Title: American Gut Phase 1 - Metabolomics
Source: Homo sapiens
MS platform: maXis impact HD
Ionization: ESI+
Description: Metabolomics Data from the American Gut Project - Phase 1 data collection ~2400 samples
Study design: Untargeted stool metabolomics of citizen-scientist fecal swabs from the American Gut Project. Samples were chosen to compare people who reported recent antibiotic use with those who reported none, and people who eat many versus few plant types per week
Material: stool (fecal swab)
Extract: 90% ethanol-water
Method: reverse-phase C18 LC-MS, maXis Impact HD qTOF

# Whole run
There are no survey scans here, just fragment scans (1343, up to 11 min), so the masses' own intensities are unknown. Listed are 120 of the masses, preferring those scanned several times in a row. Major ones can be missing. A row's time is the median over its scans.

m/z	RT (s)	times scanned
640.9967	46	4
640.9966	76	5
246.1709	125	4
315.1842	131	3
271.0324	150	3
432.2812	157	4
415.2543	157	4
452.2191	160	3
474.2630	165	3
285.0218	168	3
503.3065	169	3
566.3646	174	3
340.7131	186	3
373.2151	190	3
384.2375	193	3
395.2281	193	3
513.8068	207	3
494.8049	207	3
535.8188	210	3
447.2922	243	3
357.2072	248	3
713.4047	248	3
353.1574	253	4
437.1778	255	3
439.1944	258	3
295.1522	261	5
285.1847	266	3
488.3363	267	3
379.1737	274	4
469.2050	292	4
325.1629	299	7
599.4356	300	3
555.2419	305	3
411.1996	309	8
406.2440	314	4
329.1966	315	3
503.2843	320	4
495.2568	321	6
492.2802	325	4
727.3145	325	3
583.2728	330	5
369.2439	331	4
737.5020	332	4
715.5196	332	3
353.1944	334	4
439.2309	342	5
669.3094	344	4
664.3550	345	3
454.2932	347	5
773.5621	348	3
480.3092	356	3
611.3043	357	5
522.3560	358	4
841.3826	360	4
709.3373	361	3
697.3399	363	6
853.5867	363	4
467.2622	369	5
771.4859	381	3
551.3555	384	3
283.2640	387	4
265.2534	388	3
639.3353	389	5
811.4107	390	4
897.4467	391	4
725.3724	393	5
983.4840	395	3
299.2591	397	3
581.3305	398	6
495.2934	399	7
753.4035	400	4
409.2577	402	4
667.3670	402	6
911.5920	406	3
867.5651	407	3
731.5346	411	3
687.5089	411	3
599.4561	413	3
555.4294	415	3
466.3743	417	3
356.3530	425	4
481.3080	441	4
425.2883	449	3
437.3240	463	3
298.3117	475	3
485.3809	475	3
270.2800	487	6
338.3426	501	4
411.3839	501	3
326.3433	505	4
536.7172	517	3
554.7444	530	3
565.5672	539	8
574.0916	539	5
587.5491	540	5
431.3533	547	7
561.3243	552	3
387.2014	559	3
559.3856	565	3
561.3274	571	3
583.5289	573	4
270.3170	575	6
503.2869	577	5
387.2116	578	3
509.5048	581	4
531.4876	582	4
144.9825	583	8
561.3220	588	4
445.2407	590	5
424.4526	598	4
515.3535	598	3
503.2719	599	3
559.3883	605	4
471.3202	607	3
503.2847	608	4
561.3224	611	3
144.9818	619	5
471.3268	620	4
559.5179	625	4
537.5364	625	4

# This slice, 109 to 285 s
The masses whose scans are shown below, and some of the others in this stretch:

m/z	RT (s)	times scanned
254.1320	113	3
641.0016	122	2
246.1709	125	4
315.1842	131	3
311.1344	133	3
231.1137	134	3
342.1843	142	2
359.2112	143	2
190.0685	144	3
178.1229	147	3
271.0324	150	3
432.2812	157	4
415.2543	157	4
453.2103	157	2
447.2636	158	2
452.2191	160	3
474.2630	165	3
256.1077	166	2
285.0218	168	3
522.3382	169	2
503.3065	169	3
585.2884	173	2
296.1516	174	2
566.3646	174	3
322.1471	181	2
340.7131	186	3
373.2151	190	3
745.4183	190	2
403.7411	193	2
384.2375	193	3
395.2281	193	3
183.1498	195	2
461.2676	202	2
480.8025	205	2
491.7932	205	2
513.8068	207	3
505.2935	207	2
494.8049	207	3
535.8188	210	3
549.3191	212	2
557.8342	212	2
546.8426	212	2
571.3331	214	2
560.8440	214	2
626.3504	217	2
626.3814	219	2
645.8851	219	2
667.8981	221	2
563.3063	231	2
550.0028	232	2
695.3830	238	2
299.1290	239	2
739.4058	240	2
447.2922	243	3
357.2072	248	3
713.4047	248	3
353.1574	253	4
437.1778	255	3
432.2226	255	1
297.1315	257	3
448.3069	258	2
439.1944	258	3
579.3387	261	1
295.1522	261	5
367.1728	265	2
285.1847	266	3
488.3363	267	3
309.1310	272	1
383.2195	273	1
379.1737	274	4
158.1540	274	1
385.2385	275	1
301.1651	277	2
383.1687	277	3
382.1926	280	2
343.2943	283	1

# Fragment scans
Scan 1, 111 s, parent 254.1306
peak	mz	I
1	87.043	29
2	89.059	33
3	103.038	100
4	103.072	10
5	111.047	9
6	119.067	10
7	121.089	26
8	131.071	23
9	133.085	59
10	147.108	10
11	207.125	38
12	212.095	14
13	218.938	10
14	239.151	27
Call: No confident formula. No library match.

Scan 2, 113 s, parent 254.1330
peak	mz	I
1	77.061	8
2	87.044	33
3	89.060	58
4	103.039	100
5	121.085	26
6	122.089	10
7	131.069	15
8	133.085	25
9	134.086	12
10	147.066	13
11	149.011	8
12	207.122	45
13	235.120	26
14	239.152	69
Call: Reads as magnesium adduct ion (MgC8H21N3O3Na+). (p = 0.52)

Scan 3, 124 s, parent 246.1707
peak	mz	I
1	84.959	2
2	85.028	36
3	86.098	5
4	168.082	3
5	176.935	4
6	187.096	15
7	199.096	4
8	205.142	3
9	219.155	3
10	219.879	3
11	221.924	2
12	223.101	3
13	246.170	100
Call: Best ion formula, uncertain: C12H24NO4+. (p = 0.80).
Peak assignments: 246.170 C12H24NO4+ (precursor) | 205.142 C10H21O4+ (C2H3N lost) | 187.096 C9H15O4+ (C3H9N lost) | 85.028 C4H5O2+ (C8H19NO2 lost)

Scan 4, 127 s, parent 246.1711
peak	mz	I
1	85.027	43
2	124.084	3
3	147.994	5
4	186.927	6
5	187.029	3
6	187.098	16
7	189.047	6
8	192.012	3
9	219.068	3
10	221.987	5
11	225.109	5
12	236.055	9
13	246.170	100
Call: Ion formula C12H24NO4+; adduct and structure open. This scan alone may not settle the call.

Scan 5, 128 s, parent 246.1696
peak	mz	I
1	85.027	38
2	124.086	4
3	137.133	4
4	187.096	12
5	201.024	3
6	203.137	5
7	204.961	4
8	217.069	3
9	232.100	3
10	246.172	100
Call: Neutral losses: C3H9N to 187.096. Low-mass fragments fit 137.133 C10H17+, 124.086 C6H10N3+. No confident formula. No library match.

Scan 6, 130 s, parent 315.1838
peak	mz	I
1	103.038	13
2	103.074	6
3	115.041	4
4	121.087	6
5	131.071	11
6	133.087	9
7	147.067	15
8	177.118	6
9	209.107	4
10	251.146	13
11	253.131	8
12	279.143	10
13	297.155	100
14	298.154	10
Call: Reads as magnesium adduct ion (MgC15H31O3S+). (p = 0.50)

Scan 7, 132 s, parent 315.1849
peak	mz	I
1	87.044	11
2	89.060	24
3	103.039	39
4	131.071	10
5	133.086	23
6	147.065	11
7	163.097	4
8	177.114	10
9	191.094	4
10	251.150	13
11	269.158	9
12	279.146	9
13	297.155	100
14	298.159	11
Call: Reads as magnesium adduct ion (MgC15H31O3S+). (p = 0.50)

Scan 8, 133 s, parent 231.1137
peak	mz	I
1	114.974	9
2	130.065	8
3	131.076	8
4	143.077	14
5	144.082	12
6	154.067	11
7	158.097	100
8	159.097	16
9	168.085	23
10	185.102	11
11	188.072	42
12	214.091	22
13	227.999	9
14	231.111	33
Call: Ion formula C13H15N2O2+; adduct and structure open. This scan alone may not settle the call.

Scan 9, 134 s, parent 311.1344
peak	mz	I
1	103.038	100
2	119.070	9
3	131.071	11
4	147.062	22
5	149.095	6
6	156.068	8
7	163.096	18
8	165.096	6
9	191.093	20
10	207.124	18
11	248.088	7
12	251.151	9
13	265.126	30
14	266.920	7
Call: Best ion formula, uncertain: C12H23O9+. (p = 0.57).
Peak assignments: 265.126 C11H21O7+ (CH2O2 lost) | 163.096 C7H15O4+ (C5H8O5 lost) | 149.095 C10H13O+ | 131.071 C6H11O3+ (C6H12O6 lost) | 119.070 C5H11O3+ (C7H12O6 lost) | 103.038 C4H7O3+
Ranked candidates for C12H22O9 [M+H]+: 15% COC(=O)OCCOCCOCCOCCOC(=O)OC | 85% none of these

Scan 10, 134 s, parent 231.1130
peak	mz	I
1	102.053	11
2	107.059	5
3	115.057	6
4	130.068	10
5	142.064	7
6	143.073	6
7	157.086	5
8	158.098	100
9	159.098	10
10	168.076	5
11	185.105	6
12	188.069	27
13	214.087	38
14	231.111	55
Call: Neutral losses: NH3 to 214.087. Low-mass fragments fit 142.064 C10H8N+. No confident formula. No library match.

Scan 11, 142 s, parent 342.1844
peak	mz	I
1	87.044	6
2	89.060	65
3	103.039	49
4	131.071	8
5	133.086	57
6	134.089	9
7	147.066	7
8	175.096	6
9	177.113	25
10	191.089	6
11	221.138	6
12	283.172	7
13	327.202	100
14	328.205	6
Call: Reads as magnesium adduct ion (MgC18H28N3S+). (p = 0.64)

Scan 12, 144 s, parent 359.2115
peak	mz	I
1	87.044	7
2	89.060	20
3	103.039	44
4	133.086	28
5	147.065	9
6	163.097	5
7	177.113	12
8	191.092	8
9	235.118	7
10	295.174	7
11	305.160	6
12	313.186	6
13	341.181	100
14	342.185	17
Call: Reads as magnesium adduct ion (MgC17H35O4S+). (p = 0.81)

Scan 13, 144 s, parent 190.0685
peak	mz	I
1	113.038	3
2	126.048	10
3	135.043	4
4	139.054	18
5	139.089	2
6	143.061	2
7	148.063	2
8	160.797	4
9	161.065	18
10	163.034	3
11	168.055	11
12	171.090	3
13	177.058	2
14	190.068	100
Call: Low-mass fragments fit 113.038 C9H5+. No confident formula. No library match.

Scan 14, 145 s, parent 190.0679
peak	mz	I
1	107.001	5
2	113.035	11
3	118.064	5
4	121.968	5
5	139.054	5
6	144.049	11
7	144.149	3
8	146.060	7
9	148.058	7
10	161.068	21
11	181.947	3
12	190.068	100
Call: Neutral losses: C2H2O to 148.058. No confident formula. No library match.

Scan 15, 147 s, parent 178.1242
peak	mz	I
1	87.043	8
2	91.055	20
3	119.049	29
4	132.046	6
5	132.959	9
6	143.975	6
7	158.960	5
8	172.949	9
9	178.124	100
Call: Low-mass fragments fit 91.055 C7H7+. No confident formula. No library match.

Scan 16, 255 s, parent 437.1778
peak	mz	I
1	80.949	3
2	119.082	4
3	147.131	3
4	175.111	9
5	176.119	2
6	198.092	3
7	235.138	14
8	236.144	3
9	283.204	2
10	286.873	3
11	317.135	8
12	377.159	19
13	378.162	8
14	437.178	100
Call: Best ion formula, uncertain: C20H30NaO9+. (p = 0.83).
Peak assignments: 437.178 C20H30NaO9+ (precursor) | 317.135 C16H22NaO5+ (C4H8O4 lost) | 176.119 C12H16O+• | 175.111 C12H15O+

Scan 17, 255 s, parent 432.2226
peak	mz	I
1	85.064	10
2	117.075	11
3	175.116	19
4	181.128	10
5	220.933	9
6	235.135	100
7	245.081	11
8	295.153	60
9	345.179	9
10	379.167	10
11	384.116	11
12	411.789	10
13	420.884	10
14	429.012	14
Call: Best ion formula, uncertain: C20H34NO9+. (p = 0.83).
Peak assignments: 295.153 C16H23O5+ (C4H11NO4 lost) | 235.135 C17H17N+• | 85.064 C5H9O+

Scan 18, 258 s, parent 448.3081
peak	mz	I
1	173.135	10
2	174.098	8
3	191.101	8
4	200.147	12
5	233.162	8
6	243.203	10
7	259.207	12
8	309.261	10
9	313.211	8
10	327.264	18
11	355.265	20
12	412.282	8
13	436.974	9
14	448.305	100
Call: Best ion formula, uncertain: C26H42NO5+. This scan alone may not settle the call.

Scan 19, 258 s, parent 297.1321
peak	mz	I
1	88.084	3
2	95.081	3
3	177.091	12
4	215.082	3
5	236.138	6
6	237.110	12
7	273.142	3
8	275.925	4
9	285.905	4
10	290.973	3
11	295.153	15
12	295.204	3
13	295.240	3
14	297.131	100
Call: Ion formula C13H22NaO6+; adduct and structure open. This scan alone may not settle the call.

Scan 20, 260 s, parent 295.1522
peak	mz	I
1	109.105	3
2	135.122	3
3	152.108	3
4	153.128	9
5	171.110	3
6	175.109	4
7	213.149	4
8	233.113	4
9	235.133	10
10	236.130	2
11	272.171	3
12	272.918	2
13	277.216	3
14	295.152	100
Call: Ion formula C14H24NaO5+; adduct and structure open. This scan alone may not settle the call.

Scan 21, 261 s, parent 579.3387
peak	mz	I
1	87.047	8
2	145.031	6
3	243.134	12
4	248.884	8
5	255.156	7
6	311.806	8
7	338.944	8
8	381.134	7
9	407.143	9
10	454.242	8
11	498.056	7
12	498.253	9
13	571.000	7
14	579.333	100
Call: Best ion formula, uncertain: C26H52NaO12+. Another ion of the same compound would help confirm this.

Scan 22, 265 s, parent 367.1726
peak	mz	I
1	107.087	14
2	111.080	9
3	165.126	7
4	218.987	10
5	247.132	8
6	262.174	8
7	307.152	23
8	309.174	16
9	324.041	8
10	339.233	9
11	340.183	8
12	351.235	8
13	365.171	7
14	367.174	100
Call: Best ion formula, uncertain: C17H28NaO7+.

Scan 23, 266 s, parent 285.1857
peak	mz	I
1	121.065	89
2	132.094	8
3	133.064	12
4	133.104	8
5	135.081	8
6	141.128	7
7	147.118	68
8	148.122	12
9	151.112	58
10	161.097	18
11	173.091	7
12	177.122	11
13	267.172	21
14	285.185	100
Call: [M+H]+ of C19H24O2; a weak lead is Androsta-1,4-Dien-3,17-Dione, CC12C=CC(=O)C=C1CCC1C2CCC2(C)C(=O)CCC12 or something close to it. This scan alone may not settle the call. (p = 0.51).
Peak assignments: 285.185 C19H25O2+ (precursor) | 267.172 C19H23O+ (H2O lost) | 161.097 C11H13O+ (C8H12O lost) | 151.112 C10H15O+ (C9H10O lost) | 141.128 C9H17O+ (C10H8O lost) | 135.081 C9H11O+ (C10H14O lost) | 133.064 C9H9O+ (C10H16O lost) | 121.065 C8H9O+ (C11H16O lost)
Ranked candidates for C19H24O2 [M+H]+: 31% Androsta-1,4-Dien-3,17-Dione, CC12C=CC(=O)C=C1CCC1C2CCC2(C)C(=O)CCC12 | 14% CC12CCC3C(CCC4=CC(=O)C=CC43C)C1CC(=O)C2 | 55% none of these

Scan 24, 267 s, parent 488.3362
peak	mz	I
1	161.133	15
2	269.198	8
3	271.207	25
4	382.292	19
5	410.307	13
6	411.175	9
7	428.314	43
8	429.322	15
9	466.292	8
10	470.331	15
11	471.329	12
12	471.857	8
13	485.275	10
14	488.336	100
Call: Best ion formula, uncertain: C29H46NO5+.

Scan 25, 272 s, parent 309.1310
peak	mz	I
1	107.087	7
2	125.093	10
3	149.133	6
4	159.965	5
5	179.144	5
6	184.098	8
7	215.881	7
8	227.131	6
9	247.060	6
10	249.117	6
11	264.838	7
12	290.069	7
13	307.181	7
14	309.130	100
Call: Best ion formula, uncertain: C14H22NaO6+. This scan alone may not settle the call.

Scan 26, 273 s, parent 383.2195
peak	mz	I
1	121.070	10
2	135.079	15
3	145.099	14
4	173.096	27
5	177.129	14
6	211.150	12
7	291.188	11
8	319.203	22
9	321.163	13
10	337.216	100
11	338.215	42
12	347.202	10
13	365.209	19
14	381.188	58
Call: Best ion formula, uncertain: C22H32NaO4+.

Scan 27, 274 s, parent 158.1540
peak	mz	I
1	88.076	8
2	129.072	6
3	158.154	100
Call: C9H20NO+; most likely C9H19NO as [M+H]+. No structure assigned. This scan alone may not settle the call. (p = 0.71).
Peak assignments: 158.154 C9H20NO+ (precursor) | 88.076 C4H10NO+ (C5H10 lost)
Ranked candidates: 10% 1-Hydroxy-2,2,6,6-tetramethylpiperidine, CC1(C)CCCC(C)(C)N1O as [M+H]+ | 3% 1,1,2,2-tetramethylpiperidin-1-ium-4-ol, CC1(C)CC(O)CC[N+]1(C)C as [M]+ | 3% isovaleryl diethylamide, CCN(CC)C(=O)CC(C)C as [M+H]+ | 84% none of these

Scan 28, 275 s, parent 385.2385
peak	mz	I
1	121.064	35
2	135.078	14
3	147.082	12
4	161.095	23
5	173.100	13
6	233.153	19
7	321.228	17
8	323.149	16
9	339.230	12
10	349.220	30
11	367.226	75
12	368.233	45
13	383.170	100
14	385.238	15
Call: Ion formula C24H33O4+; adduct and structure open. This scan alone may not settle the call.

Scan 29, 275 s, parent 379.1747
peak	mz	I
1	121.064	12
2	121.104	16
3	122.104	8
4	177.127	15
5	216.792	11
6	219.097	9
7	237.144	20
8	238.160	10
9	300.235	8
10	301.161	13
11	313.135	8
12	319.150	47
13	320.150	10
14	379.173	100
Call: Best ion formula, uncertain: C20H27O7+. This scan alone may not settle the call.

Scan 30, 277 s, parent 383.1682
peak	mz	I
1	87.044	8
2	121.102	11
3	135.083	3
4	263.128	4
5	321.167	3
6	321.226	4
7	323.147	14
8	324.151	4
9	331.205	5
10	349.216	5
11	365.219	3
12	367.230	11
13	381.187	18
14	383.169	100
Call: Best ion formula, uncertain: C17H28NaO8+. This scan alone may not settle the call.

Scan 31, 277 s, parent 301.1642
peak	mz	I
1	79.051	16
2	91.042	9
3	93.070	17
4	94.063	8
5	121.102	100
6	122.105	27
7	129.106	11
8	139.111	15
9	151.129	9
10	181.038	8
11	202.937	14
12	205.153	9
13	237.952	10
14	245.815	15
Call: Best ion formula, uncertain: C15H25O6+. (p = 0.83).
Peak assignments: 139.111 C9H15O+ (C6H10O5 lost) | 121.102 C9H13+ (C6H12O6 lost) | 93.070 C7H9+

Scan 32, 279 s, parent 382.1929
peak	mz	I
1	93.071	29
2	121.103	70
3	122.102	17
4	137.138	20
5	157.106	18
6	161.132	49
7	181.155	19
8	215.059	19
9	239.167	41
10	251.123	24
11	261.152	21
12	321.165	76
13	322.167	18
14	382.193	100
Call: Low-mass fragments fit 161.132 C12H17+. Formula candidates: C22H25FN3O2+, score 0.12. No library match.

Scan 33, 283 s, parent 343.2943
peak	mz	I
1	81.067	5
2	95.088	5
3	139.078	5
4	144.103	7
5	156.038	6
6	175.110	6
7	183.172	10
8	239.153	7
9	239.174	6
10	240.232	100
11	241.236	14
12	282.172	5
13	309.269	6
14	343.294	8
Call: Ion formula C19H39N2O3+; adduct and structure open. (p = 0.97). Class: Carboxylic acids and derivatives. This scan alone may not settle the call.
Peak assignments: 343.294 C19H39N2O3+ (precursor) | 240.232 C15H30NO+ (C4H9NO2 lost)

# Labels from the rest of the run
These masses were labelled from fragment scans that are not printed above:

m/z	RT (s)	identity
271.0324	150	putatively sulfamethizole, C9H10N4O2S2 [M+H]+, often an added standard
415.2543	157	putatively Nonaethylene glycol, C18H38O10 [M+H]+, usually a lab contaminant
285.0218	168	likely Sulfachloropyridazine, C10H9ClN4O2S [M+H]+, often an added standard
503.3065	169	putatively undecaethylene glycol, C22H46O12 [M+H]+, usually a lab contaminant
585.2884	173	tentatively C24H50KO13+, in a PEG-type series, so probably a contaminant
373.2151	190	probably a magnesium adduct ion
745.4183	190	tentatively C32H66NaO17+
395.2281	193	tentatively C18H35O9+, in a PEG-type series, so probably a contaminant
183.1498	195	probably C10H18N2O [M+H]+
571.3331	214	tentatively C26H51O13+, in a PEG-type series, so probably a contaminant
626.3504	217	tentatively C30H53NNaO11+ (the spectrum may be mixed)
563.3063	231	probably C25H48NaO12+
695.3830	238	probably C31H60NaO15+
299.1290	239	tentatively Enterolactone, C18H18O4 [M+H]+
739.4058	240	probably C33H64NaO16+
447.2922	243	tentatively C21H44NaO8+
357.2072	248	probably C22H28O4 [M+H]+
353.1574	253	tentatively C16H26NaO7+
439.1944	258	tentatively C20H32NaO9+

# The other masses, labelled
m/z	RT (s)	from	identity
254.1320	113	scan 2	probably a magnesium adduct ion
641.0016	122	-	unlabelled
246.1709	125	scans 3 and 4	tentatively C12H24NO4+
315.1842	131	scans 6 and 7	probably a magnesium adduct ion, in a PEG-type series, so probably a contaminant
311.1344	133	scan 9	tentatively C12H23O9+
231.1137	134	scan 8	probably C13H15N2O2+
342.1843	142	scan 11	probably a magnesium adduct ion, in a PEG-type series, so probably a contaminant
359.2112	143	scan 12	probably a magnesium adduct ion, in a PEG-type series, so probably a contaminant
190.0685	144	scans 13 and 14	unlabelled
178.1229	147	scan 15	unlabelled
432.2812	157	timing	probably [M+NH4]+ of the molecule that gives 415.2543 (putatively Nonaethylene glycol), usually a lab contaminant
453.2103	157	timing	probably [M+K]+ of the molecule that gives 415.2543 (putatively Nonaethylene glycol), usually a lab contaminant
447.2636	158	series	likely a PEG-type polymer or detergent, one of a series 44.026 Da apart in neutral mass
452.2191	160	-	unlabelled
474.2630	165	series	likely a PEG-type polymer or detergent, one of a series 44.026 Da apart in neutral mass
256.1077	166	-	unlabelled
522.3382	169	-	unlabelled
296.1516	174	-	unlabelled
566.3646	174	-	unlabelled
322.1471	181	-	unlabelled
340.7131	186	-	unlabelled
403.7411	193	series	likely a PEG-type polymer or detergent, one of a series 44.026 Da apart in neutral mass
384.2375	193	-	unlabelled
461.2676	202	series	likely a PEG-type polymer or detergent, one of a series 44.026 Da apart in neutral mass
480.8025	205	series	likely a PEG-type polymer or detergent, one of a series 44.026 Da apart in neutral mass
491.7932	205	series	likely a PEG-type polymer or detergent, one of a series 44.026 Da apart in neutral mass
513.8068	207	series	likely a PEG-type polymer or detergent, one of a series 44.026 Da apart in neutral mass
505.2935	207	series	likely a PEG-type polymer or detergent, one of a series 44.026 Da apart in neutral mass
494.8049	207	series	likely a PEG-type polymer or detergent, one of a series 44.026 Da apart in neutral mass
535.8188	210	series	likely a PEG-type polymer or detergent, one of a series 44.026 Da apart in neutral mass
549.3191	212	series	likely a PEG-type polymer or detergent, one of a series 44.026 Da apart in neutral mass
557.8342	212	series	likely a PEG-type polymer or detergent, one of a series 44.026 Da apart in neutral mass
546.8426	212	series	likely a PEG-type polymer or detergent, one of a series 44.026 Da apart in neutral mass
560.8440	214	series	likely a PEG-type polymer or detergent, one of a series 44.026 Da apart in neutral mass
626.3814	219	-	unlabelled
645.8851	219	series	likely a PEG-type polymer or detergent, one of a series 44.026 Da apart in neutral mass
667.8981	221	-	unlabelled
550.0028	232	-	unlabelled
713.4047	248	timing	probably [2M+H]+ of the molecule that gives 357.2072 (C22H28O4)
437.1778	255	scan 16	tentatively C20H30NaO9+
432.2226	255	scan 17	tentatively C20H34NO9+
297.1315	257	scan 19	probably C13H22NaO6+
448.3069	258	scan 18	tentatively C26H42NO5+
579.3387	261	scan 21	tentatively C26H52NaO12+
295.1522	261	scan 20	probably C14H24NaO5+
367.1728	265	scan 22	tentatively C17H28NaO7+
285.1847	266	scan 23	tentatively Androsta-1,4-Dien-3,17-Dione or an isomer, C19H24O2 [M+H]+
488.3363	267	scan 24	tentatively C29H46NO5+
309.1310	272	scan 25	tentatively C14H22NaO6+
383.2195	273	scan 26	tentatively C22H32NaO4+
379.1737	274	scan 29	tentatively C20H27O7+
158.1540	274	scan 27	probably C9H19NO [M+H]+
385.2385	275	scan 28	probably C24H33O4+
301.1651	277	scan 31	tentatively C15H25O6+
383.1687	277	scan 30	tentatively C17H28NaO8+
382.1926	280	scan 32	unlabelled
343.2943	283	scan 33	probably C19H39N2O3+

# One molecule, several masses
- At 157 s, 3 masses probably come from one molecule, putatively Nonaethylene glycol (C18H38O10), usually a lab contaminant: 415.2543 [M+H]+, 432.2812 [M+NH4]+ and 453.2103 [M+K]+.
- At 248 s, 2 masses probably come from one molecule, C22H28O4: 357.2072 [M+H]+ and 713.4047 [2M+H]+.